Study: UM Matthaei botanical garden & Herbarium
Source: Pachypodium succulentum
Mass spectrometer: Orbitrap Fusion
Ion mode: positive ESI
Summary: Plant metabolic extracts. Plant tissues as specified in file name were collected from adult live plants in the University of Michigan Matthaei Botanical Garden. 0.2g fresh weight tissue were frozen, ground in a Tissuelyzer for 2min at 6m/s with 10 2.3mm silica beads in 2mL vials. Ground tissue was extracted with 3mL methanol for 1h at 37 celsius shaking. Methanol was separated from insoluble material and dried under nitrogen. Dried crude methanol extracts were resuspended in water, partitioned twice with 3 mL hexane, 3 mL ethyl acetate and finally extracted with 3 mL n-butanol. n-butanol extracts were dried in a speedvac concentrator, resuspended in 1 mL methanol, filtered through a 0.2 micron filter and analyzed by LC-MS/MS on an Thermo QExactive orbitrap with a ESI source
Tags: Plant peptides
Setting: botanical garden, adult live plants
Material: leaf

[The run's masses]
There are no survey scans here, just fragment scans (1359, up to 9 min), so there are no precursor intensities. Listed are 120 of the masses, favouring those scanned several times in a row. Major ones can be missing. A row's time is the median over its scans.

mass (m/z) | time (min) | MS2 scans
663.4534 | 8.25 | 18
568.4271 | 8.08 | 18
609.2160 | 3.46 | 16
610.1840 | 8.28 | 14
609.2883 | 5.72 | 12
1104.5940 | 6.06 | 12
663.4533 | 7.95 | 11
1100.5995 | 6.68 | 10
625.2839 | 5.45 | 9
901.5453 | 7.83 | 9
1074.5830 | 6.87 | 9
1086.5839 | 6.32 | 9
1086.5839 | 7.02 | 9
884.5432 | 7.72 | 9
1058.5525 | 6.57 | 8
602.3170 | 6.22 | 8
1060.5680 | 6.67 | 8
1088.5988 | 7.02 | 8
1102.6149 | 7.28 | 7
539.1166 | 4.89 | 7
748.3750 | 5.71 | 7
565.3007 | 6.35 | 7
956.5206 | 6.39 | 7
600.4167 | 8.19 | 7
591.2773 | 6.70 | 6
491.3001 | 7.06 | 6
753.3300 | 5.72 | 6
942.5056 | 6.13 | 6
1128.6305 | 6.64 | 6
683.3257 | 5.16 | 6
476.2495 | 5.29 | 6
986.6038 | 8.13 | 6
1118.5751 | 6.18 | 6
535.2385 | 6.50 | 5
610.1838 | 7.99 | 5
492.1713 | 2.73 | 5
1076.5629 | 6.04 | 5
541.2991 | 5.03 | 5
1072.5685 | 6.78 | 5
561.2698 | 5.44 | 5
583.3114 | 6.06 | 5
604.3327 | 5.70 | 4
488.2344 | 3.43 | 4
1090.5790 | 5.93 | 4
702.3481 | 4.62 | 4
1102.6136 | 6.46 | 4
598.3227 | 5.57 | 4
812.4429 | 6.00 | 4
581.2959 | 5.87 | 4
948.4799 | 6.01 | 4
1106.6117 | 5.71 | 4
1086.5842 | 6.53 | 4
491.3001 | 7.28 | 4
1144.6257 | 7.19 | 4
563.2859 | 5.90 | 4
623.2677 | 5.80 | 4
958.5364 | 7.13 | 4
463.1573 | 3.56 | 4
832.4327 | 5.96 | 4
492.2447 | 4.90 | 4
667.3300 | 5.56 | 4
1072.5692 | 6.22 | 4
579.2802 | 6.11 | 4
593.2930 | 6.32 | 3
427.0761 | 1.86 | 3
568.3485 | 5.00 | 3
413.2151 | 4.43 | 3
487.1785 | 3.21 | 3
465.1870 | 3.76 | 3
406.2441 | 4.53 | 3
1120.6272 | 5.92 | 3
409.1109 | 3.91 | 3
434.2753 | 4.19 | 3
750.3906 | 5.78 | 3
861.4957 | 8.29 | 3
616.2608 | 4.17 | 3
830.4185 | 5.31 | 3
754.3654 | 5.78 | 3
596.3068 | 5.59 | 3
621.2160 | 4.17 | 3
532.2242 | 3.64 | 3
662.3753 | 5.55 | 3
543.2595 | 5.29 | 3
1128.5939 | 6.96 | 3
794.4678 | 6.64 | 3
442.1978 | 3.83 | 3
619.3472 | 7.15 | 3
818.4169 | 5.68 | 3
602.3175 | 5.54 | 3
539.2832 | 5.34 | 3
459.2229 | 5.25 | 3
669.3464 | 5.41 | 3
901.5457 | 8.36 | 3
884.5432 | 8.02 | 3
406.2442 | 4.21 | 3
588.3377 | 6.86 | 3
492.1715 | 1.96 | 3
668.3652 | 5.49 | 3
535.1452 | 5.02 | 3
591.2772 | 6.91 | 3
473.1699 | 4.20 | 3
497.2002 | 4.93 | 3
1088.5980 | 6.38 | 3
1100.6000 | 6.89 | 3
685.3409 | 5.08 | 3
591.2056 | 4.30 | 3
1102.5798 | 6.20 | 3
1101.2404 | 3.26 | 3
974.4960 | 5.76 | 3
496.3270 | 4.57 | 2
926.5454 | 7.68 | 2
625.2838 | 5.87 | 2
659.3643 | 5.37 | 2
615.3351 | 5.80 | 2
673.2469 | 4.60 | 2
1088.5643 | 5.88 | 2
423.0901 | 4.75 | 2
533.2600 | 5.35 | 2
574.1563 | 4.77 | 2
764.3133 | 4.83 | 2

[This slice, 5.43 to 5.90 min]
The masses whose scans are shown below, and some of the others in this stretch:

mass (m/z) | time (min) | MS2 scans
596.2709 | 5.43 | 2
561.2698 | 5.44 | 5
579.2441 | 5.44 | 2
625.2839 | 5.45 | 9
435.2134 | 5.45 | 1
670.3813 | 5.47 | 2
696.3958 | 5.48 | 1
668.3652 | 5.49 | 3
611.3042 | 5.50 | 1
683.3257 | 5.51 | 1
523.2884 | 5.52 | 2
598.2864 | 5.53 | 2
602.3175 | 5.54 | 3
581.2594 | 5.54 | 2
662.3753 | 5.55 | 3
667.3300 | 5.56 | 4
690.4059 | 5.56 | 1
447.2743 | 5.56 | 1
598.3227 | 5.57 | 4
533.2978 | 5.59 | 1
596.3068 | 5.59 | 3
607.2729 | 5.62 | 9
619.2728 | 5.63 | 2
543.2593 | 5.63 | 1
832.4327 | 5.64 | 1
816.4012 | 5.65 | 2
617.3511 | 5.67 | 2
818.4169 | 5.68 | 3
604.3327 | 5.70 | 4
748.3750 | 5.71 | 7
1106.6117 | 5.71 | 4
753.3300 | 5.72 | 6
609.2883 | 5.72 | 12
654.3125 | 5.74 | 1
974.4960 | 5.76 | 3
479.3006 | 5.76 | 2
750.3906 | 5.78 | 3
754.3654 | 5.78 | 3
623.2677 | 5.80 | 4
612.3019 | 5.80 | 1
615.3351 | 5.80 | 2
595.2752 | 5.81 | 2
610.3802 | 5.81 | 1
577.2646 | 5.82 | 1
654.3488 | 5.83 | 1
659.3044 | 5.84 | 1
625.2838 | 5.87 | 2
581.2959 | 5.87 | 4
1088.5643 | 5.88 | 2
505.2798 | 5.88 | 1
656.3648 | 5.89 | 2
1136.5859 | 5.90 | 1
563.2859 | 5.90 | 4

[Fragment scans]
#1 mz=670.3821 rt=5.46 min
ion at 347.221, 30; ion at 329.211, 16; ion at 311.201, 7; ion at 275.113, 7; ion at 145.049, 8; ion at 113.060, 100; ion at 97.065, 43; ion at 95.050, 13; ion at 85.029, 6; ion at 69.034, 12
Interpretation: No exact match. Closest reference: Boivinide c, COC1CC(OC2CCC3(C=O)C(CCC4C3CCC3(C)C(C5=CC(=O)OC5)CCC43O)C2)OC(C)C1OC1OC(CO)C(O)C(O)C1O ([M+NH4]+ 712.3903), shifted by -42.0106 (-C2H2O). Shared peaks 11, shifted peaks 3. That gives C34H52O12 ([M+NH4]+). The formula is firmer than the structure.
Peaks: 347.221 C21H31O4+; 329.211 C21H29O3+; 311.201 C21H27O2+; 275.113 C12H19O7+; 113.060 C6H9O2+; 97.065 C6H9O+; 95.050 C6H7O+; 85.029 C4H5O2+; 69.034 C4H5O+

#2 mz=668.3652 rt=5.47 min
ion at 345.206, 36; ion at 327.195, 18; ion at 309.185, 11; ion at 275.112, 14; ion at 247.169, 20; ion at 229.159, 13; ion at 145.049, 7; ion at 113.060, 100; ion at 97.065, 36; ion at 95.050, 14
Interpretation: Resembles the [M+NH4]+ spectrum of Boivinide c (COC1CC(OC2CCC3(C=O)C(CCC4C3CCC3(C)C(C5=CC(=O)OC5)CCC43O)C2)OC(C)C1OC1OC(CO)C(O)C(O)C1O, m/z 712.3903); the precursor differs by -C2H4O. 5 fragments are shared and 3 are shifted. Formula C34H50O12, [M+NH4]+. The link is tentative.
Peaks: 345.206 C21H29O4+; 327.195 C21H27O3+; 309.185 C21H25O2+; 275.112 C12H19O7+; 113.060 C6H9O2+; 97.065 C6H9O+; 95.050 C6H7O+

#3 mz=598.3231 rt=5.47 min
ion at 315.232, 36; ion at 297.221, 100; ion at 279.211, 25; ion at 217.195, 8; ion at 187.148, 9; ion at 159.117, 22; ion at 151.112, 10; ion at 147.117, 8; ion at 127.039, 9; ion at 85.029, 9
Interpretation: Likely formula C30H44O11 ([M+NH4]+, ion C30H48NO11+).
Peaks: 315.232 C21H31O2+; 297.221 C21H29O+; 279.211 C21H27+; 217.195 C16H25+; 187.148 C14H19+; 159.117 C12H15+; 151.112 C10H15O+; 147.117 C11H15+; 127.039 C6H7O3+; 85.029 C4H5O2+

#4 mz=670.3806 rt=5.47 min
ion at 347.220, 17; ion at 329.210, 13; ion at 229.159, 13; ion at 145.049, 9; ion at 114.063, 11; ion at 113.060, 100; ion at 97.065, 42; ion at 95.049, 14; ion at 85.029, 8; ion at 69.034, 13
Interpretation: Likely formula C34H52O12 ([M+NH4]+, ion C34H56NO12+).
Peaks: 229.159 C16H21O+; 145.049 C6H9O4+; 113.060 C6H9O2+; 97.065 C6H9O+; 95.049 C6H7O+; 85.029 C4H5O2+; 69.034 C4H5O+

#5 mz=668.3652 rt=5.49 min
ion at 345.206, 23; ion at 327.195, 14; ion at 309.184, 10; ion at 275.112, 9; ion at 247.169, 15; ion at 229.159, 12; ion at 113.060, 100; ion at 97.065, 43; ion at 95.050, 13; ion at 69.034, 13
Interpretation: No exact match. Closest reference: Boivinide c, COC1CC(OC2CCC3(C=O)C(CCC4C3CCC3(C)C(C5=CC(=O)OC5)CCC43O)C2)OC(C)C1OC1OC(CO)C(O)C(O)C1O ([M+NH4]+ 712.3903), shifted by -44.0262 (-C2H4O). 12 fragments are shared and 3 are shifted. That gives C34H50O12 ([M+NH4]+). Treat the relationship as a lead only.
Peaks: 345.206 C21H29O4+; 327.195 C21H27O3+; 309.184 C21H25O2+; 275.112 C12H19O7+; 113.060 C6H9O2+; 97.065 C6H9O+; 95.050 C6H7O+; 69.034 C4H5O+

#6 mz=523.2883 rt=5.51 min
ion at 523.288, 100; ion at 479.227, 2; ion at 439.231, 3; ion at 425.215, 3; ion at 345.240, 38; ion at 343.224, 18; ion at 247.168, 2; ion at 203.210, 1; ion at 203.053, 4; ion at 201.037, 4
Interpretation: Likely formula C26H44O9 ([M+Na]+, ion C26H44NaO9+).
Peaks: 523.288 precursor; 479.227 C23H36NaO9+ (loss of C3H8); 425.215 C20H34NaO8+ (loss of C6H10O); 345.240 C20H34NaO3+; 343.224 C20H32NaO3+; 247.168 C14H24NaO2+; 203.053 C6H12NaO6+; 201.037 C6H10NaO6+

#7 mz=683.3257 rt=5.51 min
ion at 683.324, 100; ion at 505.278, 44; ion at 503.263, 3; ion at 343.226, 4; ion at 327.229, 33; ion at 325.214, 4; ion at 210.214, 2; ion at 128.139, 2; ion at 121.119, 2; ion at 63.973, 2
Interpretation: Likely formula C32H52O14 ([M+Na]+, ion C32H52NaO14+).
Peaks: 683.324 precursor; 503.263 C26H40NaO8+; 327.229 C20H32NaO2+; 325.214 C20H30NaO2+

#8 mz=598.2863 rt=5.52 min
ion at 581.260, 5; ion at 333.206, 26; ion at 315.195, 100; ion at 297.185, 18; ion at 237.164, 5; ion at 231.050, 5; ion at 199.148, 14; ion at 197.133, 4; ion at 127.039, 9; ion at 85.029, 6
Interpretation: Likely formula C29H40O12 ([M+NH4]+, ion C29H44NO12+).
Peaks: 581.260 C29H41O12+ (loss of NH3); 333.206 C20H29O4+; 315.195 C20H27O3+; 297.185 C20H25O2+; 237.164 C18H21+; 231.050 C9H11O7+; 199.148 C15H19+; 127.039 C6H7O3+; 85.029 C4H5O2+

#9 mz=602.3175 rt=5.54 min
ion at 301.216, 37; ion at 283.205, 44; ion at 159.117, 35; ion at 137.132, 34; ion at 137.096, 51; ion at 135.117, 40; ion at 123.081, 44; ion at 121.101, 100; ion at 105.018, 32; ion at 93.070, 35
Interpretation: Likely formula C29H44O12 ([M+NH4]+, ion C29H48NO12+).
Peaks: 301.216 C20H29O2+; 283.205 C20H27O+; 159.117 C12H15+; 137.132 C10H17+; 137.096 C9H13O+; 135.117 C10H15+; 123.081 C8H11O+; 121.101 C9H13+; 105.018 C3H5O4+; 93.070 C7H9+

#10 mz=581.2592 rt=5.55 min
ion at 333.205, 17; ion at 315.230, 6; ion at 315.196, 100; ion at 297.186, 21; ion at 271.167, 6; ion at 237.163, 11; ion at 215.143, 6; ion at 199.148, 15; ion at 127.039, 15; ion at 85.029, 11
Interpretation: Appears at about the same time as scan 8, and together they fit one molecule, C29H40O12, as [M+NH4]+ there and [M+H]+ here. From this scan alone: By mass alone: 127.039 C6H7O3+, 85.029 C4H5O2+.

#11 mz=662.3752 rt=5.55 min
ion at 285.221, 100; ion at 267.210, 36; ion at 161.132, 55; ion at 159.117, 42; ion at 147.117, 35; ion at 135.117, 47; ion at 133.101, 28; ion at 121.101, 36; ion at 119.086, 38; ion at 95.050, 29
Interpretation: Likely formula C32H52O13 ([M+NH4]+, ion C32H56NO13+).
Peaks: 285.221 C20H29O+; 267.210 C20H27+; 161.132 C12H17+; 159.117 C12H15+; 147.117 C11H15+; 135.117 C10H15+; 133.101 C10H13+; 121.101 C9H13+; 119.086 C9H11+; 95.050 C6H7O+

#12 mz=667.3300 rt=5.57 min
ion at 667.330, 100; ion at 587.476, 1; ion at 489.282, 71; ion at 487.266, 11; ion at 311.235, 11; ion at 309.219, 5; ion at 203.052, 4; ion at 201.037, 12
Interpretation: Comes out with scan 11, and the two masses fit one molecule, C32H52O13, as [M+NH4]+ there and [M+Na]+ here. So this ion is probably C32H52NaO13+.
Peaks: 667.330 precursor; 489.282 C26H42NaO7+; 487.266 C26H40NaO7+; 311.235 C20H32NaO+; 309.219 C20H30NaO+; 201.037 C6H10NaO6+

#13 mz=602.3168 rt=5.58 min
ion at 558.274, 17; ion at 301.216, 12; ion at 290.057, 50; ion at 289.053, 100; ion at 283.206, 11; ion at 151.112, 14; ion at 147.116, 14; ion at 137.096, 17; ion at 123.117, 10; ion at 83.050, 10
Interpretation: Likely formula C29H44O12 ([M+NH4]+, ion C29H48NO12+). A better scan would help confirm this.
Peaks: 301.216 C20H29O2+; 290.057 C18H10O4+•; 283.206 C20H27O+; 151.112 C10H15O+; 147.116 C11H15+; 137.096 C9H13O+; 123.117 C9H15+; 83.050 C5H7O+

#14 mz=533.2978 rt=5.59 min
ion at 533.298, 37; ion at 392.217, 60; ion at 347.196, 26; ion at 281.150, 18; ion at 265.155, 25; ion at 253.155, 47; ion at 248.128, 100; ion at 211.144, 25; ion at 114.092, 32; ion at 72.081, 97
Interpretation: Likely formula C27H40N4O7 ([M+H]+, ion C27H41N4O7+).
Peaks: 533.298 precursor; 392.217 C20H30N3O5+; 347.196 C19H27N2O4+; 281.150 C14H21N2O4+; 265.155 C14H21N2O3+; 253.155 C13H21N2O3+; 248.128 C14H18NO3+; 211.144 C11H19N2O2+; 114.092 C6H12NO+; 72.081 C4H10N+

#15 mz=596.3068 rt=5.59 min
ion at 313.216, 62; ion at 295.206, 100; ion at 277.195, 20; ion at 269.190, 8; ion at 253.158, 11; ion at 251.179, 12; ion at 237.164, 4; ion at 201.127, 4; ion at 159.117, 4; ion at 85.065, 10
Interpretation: Likely formula C30H42O11 ([M+NH4]+, ion C30H46NO11+).
Peaks: 313.216 C21H29O2+; 295.206 C21H27O+; 277.195 C21H25+; 269.190 C19H25O+; 253.158 C18H21O+; 251.179 C19H23+; 237.164 C18H21+; 201.127 C14H17O+; 159.117 C12H15+; 85.065 C5H9O+

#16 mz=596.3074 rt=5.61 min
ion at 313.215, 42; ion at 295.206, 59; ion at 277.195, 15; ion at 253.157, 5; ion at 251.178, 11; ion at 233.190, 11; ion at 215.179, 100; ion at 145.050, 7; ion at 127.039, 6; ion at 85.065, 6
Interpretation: Likely formula C30H42O11 ([M+NH4]+, ion C30H46NO11+). A better scan would help confirm this.
Peaks: 313.215 C21H29O2+; 295.206 C21H27O+; 277.195 C21H25+; 251.178 C19H23+; 233.190 C16H25O+; 215.179 C16H23+; 145.050 C6H9O4+; 127.039 C6H7O3+; 85.065 C5H9O+

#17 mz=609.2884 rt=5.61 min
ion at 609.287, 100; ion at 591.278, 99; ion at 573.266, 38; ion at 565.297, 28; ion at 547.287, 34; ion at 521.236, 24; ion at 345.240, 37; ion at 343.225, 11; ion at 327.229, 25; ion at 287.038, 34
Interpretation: Likely formula C29H46O12 ([M+Na]+, ion C29H46NaO12+).
Peaks: 609.287 precursor; 591.278 C29H44NaO11+ (loss of H2O); 565.297 C28H46NaO10+ (loss of CO2); 547.287 C28H44NaO9+ (loss of CH2O3); 521.236 C25H38NaO10+ (loss of C4H8O2); 345.240 C20H34NaO3+; 343.225 C20H32NaO3+; 327.229 C20H32NaO2+; 287.038 C9H12NaO9+

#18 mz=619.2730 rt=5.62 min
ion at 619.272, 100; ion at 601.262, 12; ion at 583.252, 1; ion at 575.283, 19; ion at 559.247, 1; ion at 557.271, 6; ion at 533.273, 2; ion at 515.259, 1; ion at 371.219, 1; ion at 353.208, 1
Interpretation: Likely formula C30H44O12 ([M+Na]+, ion C30H44NaO12+).
Peaks: 619.272 precursor; 601.262 C30H42NaO11+ (loss of H2O); 575.283 C29H44NaO10+ (loss of CO2); 557.271 C29H42NaO9+ (loss of CH2O3); 533.273 C27H42NaO9+ (loss of C3H2O3); 515.259 C27H40NaO8+; 371.219 C21H32NaO4+; 353.208 C21H30NaO3+

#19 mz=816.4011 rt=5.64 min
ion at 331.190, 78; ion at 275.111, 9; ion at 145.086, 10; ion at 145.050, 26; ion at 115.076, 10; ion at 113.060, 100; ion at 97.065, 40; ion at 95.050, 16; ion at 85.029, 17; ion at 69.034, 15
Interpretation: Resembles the [M+NH4]+ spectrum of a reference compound (COC1CC(OC2CCC3(C)C(=CCC4C3CCC3(C)C(C5=CC(=O)OC5)CCC43O)C2)OC(C)C1OC1OC(COC2OC(CO)C(O)C(O)C2O)C(O)C(O)C1O, m/z 858.4482); the precursor differs by -C3H6. (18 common, 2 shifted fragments) That gives C39H58O17 ([M+NH4]+). The link is tentative.
Peaks: 331.190 C20H27O4+; 275.111 C12H19O7+; 145.086 C7H13O3+; 145.050 C6H9O4+; 113.060 C6H9O2+; 97.065 C6H9O+; 95.050 C6H7O+; 85.029 C4H5O2+; 69.034 C4H5O+

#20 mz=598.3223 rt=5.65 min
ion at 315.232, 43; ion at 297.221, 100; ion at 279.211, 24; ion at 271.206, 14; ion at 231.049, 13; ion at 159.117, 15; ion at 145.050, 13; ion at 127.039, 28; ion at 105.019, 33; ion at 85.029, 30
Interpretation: Likely formula C30H44O11 ([M+NH4]+, ion C30H48NO11+).
Peaks: 315.232 C21H31O2+; 297.221 C21H29O+; 279.211 C21H27+; 271.206 C19H27O+; 231.049 C9H11O7+; 159.117 C12H15+; 145.050 C6H9O4+; 127.039 C6H7O3+; 105.019 C3H5O4+; 85.029 C4H5O2+

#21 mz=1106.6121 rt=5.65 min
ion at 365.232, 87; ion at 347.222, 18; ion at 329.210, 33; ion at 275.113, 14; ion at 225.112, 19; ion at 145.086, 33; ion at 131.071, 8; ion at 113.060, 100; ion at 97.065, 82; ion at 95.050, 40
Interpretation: Best ion formula, uncertain: C54H92NO22+.
Peaks: 365.232 C21H33O5+; 347.222 C21H31O4+; 329.210 C21H29O3+; 275.113 C12H19O7+; 225.112 C12H17O4+; 145.086 C7H13O3+; 131.071 C6H11O3+; 113.060 C6H9O2+; 97.065 C6H9O+; 95.050 C6H7O+

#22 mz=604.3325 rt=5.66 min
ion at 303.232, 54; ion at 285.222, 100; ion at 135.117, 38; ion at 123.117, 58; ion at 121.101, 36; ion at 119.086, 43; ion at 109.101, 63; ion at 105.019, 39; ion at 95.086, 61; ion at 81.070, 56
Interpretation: Elutes with scan 17, and together they fit one molecule, C29H46O12, as [M+Na]+ there and [M+NH4]+ here. So this ion is probably C29H50NO12+.
Peaks: 303.232 C20H31O2+; 285.222 C20H29O+; 135.117 C10H15+; 123.117 C9H15+; 121.101 C9H13+; 119.086 C9H11+; 109.101 C8H13+; 105.019 C3H5O4+; 95.086 C7H11+; 81.070 C6H9+

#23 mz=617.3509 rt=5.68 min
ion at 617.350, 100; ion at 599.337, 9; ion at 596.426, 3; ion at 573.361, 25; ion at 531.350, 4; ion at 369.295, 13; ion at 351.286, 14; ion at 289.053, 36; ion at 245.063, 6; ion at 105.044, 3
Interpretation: Likely formula C29H54O12 ([M+Na]+, ion C29H54NaO12+).
Peaks: 617.350 precursor; 573.361 C28H54NaO10+ (loss of CO2); 531.350 C26H52NaO9+ (loss of C3H2O3); 351.286 C20H40NaO3+; 289.053 C9H14NaO9+; 245.063 C8H14NaO7+

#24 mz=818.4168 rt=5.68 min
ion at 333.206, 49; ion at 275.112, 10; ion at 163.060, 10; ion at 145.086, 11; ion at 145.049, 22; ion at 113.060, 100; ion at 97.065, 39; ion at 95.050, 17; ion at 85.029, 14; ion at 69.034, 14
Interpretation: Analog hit: Echujin | COC1CC(OC2CCC3(C)C(CCC4C3CCC3(C)C(C5=CC(=O)OC5)CCC43O)C2)OC(C)C1OC1OC(COC2OC(CO)C(O)C(O)C2O)C(O)C(O)C1O | [M+NH4]+ | delta -42.0470 | -C3H6. 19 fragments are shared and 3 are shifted. So [M+NH4]+ of C39H60O17. The link is tentative.
Peaks: 333.206 C20H29O4+; 275.112 C12H19O7+; 163.060 C6H11O5+; 145.086 C7H13O3+; 145.049 C6H9O4+; 113.060 C6H9O2+; 97.065 C6H9O+; 95.050 C6H7O+; 85.029 C4H5O2+; 69.034 C4H5O+

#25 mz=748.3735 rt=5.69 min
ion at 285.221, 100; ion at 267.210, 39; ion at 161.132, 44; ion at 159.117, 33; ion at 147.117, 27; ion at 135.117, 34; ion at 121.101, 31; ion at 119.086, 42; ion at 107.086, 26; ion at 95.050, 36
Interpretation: Likely formula C35H54O16 ([M+NH4]+, ion C35H58NO16+).
Peaks: 285.221 C20H29O+; 267.210 C20H27+; 161.132 C12H17+; 159.117 C12H15+; 147.117 C11H15+; 135.117 C10H15+; 121.101 C9H13+; 119.086 C9H11+; 107.086 C8H11+; 95.050 C6H7O+

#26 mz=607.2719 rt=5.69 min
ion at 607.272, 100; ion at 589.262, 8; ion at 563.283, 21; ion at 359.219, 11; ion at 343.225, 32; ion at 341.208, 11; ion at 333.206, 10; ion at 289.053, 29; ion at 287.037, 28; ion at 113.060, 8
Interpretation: Comes out with scan 9, and the two masses fit one molecule, C29H44O12, as [M+NH4]+ there and [M+Na]+ here. So this ion is probably C29H44NaO12+.
Peaks: 607.272 precursor; 589.262 C29H42NaO11+ (loss of H2O); 563.283 C28H44NaO10+ (loss of CO2); 359.219 C20H32NaO4+; 343.225 C20H32NaO3+; 341.208 C20H30NaO3+; 333.206 C20H29O4+; 289.053 C9H14NaO9+; 287.037 C9H12NaO9+; 113.060 C6H9O2+

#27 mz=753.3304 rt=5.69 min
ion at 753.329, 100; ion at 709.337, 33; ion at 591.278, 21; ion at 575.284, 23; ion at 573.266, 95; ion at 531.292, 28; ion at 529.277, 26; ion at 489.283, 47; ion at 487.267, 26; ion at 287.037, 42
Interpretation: Comes out with scan 25, and the two masses fit one molecule, C35H54O16, as [M+NH4]+ there and [M+Na]+ here. That would make the ion C35H54NaO16+.
Peaks: 753.329 precursor; 591.278 C29H44NaO11+; 573.266 C29H42NaO10+; 531.292 C28H44NaO8+; 287.037 C9H12NaO9+

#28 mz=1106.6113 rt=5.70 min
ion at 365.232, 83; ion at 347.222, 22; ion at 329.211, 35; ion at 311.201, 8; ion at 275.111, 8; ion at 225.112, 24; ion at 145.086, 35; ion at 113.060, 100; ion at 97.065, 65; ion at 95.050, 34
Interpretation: Best ion formula, uncertain: C54H92NO22+.
Peaks: 365.232 C21H33O5+; 347.222 C21H31O4+; 329.211 C21H29O3+; 311.201 C21H27O2+; 225.112 C12H17O4+; 145.086 C7H13O3+; 113.060 C6H9O2+; 97.065 C6H9O+; 95.050 C6H7O+

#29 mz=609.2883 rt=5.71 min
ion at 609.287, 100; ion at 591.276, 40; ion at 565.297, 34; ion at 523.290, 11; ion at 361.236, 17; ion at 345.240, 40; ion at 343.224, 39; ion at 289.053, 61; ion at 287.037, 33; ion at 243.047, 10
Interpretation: Likely formula C29H46O12 ([M+Na]+, ion C29H46NaO12+).
Peaks: 609.287 precursor; 591.276 C29H44NaO11+ (loss of H2O); 565.297 C28H46NaO10+ (loss of CO2); 345.240 C20H34NaO3+; 343.224 C20H32NaO3+; 289.053 C9H14NaO9+; 287.037 C9H12NaO9+; 243.047 C8H12NaO7+

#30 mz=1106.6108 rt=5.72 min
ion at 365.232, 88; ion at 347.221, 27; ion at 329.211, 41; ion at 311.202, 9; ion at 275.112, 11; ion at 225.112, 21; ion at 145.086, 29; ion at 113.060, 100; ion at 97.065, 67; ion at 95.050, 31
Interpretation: Best ion formula, uncertain: C54H92NO22+.
Peaks: 365.232 C21H33O5+; 347.221 C21H31O4+; 329.211 C21H29O3+; 311.202 C21H27O2+; 275.112 C12H19O7+; 225.112 C12H17O4+; 145.086 C7H13O3+; 113.060 C6H9O2+; 97.065 C6H9O+; 95.050 C6H7O+

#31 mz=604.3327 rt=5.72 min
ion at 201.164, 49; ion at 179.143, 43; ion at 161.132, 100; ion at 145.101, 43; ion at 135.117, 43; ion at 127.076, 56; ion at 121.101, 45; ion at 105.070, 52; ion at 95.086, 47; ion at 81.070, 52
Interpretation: Appears at about the same time as scan 17, and the two masses fit one molecule, C29H46O12, as [M+Na]+ there and [M+NH4]+ here. So this ion is probably C29H50NO12+.
Peaks: 201.164 C15H21+; 179.143 C12H19O+; 161.132 C12H17+; 145.101 C11H13+; 135.117 C10H15+; 127.076 C7H11O2+; 121.101 C9H13+; 105.070 C8H9+; 95.086 C7H11+; 81.070 C6H9+

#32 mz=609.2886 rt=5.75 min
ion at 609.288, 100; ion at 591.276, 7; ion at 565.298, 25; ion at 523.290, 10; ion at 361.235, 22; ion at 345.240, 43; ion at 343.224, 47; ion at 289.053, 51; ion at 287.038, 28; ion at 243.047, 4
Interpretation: Likely formula C29H46O12 ([M+Na]+, ion C29H46NaO12+).
Peaks: 609.288 precursor; 591.276 C29H44NaO11+ (loss of H2O); 565.298 C28H46NaO10+ (loss of CO2); 361.235 C20H34NaO4+; 345.240 C20H34NaO3+; 343.224 C20H32NaO3+; 289.053 C9H14NaO9+; 287.038 C9H12NaO9+; 243.047 C8H12NaO7+

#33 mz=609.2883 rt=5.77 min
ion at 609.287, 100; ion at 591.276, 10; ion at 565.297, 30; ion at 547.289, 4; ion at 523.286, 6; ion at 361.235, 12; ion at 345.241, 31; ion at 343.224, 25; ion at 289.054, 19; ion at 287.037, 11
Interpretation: Likely formula C29H46O12 ([M+Na]+, ion C29H46NaO12+).
Peaks: 609.287 precursor; 591.276 C29H44NaO11+ (loss of H2O); 565.297 C28H46NaO10+ (loss of CO2); 547.289 C28H44NaO9+ (loss of CH2O3); 523.286 C26H44NaO9+ (loss of C3H2O3); 361.235 C20H34NaO4+; 345.241 C20H34NaO3+; 343.224 C20H32NaO3+; 289.054 C9H14NaO9+; 287.037 C9H12NaO9+

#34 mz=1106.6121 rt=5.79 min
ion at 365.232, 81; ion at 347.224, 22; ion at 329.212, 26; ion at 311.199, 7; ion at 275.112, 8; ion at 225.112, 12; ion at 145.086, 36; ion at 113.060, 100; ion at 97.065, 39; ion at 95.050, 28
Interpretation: Best ion formula, uncertain: C54H92NO22+.
Peaks: 365.232 C21H33O5+; 347.224 C21H31O4+; 329.212 C21H29O3+; 275.112 C12H19O7+; 225.112 C12H17O4+; 145.086 C7H13O3+; 113.060 C6H9O2+; 97.065 C6H9O+; 95.050 C6H7O+

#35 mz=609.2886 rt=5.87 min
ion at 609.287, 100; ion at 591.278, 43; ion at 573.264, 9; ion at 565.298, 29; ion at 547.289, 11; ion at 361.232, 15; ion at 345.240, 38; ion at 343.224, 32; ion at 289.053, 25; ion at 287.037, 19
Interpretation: Likely formula C29H46O12 ([M+Na]+, ion C29H46NaO12+).
Peaks: 609.287 precursor; 591.278 C29H44NaO11+ (loss of H2O); 565.298 C28H46NaO10+ (loss of CO2); 547.289 C28H44NaO9+ (loss of CH2O3); 345.240 C20H34NaO3+; 343.224 C20H32NaO3+; 289.053 C9H14NaO9+; 287.037 C9H12NaO9+

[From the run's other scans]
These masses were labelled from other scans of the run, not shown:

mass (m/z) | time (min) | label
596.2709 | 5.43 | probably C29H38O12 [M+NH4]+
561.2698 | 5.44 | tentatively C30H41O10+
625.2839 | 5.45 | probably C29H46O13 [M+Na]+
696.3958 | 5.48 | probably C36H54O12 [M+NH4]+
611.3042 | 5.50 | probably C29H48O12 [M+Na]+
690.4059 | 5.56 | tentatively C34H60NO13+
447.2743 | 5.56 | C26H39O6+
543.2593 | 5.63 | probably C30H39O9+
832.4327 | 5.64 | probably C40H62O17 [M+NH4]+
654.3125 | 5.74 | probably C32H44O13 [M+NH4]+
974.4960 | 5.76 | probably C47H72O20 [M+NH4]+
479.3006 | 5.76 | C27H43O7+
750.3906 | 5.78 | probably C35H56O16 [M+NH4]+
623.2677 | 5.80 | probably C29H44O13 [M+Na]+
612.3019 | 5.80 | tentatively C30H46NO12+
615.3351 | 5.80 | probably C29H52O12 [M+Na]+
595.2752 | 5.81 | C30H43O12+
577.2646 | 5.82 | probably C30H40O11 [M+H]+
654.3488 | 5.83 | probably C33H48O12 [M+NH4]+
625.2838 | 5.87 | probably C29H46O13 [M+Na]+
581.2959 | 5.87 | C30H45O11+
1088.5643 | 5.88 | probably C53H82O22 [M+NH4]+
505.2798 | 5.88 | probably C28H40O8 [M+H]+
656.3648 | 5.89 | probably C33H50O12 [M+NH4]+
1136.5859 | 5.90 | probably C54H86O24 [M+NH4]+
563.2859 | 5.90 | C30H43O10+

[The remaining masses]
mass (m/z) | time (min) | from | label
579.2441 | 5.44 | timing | probably [M+H]+ of the molecule that gives 596.2709 (C29H38O12)
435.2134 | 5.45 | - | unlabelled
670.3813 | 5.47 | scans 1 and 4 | probably C34H52O12 [M+NH4]+
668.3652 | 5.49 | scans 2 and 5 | probably C34H50O12 [M+NH4]+
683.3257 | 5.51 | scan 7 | probably C32H52O14 [M+Na]+
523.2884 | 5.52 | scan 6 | probably C26H44O9 [M+Na]+
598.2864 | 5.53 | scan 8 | probably C29H40O12 [M+NH4]+
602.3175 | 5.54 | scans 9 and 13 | probably C29H44O12 [M+NH4]+
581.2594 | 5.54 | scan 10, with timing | probably [M+H]+ of the molecule that gives 598.2864 (C29H40O12)
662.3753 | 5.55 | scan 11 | probably C32H52O13 [M+NH4]+
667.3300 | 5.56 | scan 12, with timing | probably [M+Na]+ of the molecule that gives 662.3753 (C32H52O13)
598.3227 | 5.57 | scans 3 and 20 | probably C30H44O11 [M+NH4]+
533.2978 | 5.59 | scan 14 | probably C27H40N4O7 [M+H]+
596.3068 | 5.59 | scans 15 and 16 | probably C30H42O11 [M+NH4]+
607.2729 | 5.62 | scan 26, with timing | probably [M+Na]+ of the molecule that gives 602.3175 (C29H44O12)
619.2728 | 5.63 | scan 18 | probably C30H44O12 [M+Na]+
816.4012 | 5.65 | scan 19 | probably C39H58O17 [M+NH4]+
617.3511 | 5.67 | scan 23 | probably C29H54O12 [M+Na]+
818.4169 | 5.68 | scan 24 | probably C39H60O17 [M+NH4]+
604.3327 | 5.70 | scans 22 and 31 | probably C29H46O12 [M+NH4]+
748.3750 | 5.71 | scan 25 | probably C35H54O16 [M+NH4]+
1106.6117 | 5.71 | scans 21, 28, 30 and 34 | tentatively C54H92NO22+
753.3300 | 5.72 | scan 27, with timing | probably [M+Na]+ of the molecule that gives 748.3750 (C35H54O16)
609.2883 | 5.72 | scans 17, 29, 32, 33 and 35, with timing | probably [M+Na]+ of the molecule that gives 604.3327 (C29H46O12)
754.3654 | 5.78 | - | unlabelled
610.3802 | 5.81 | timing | probably [M+NH4]+ of the molecule that gives 615.3351 (C29H52O12)
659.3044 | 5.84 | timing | probably [M+Na]+ of the molecule that gives 654.3488 (C33H48O12)

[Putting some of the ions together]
- At 5.43 min, 2 masses probably come from one molecule, C29H38O12: 596.2709 [M+NH4]+ and 579.2441 [M+H]+.
- At 5.53 min, 2 masses probably come from one molecule, C29H40O12: 598.2864 [M+NH4]+ and 581.2594 [M+H]+.
- At 5.54 min, 2 masses probably come from one molecule, C29H44O12: 602.3175 [M+NH4]+ and 607.2729 [M+Na]+.
- At 5.55 min, 2 masses probably come from one molecule, C32H52O13: 662.3753 [M+NH4]+ and 667.3300 [M+Na]+.
- At 5.70 min, 2 masses probably come from one molecule, C29H46O12: 604.3327 [M+NH4]+ and 609.2883 [M+Na]+.
- At 5.71 min, 2 masses probably come from one molecule, C35H54O16: 748.3750 [M+NH4]+ and 753.3300 [M+Na]+.
- At 5.80 min, 2 masses probably come from one molecule, C29H52O12: 615.3351 [M+Na]+ and 610.3802 [M+NH4]+.
- At 5.83 min, 2 masses probably come from one molecule, C33H48O12: 654.3488 [M+NH4]+ and 659.3044 [M+Na]+.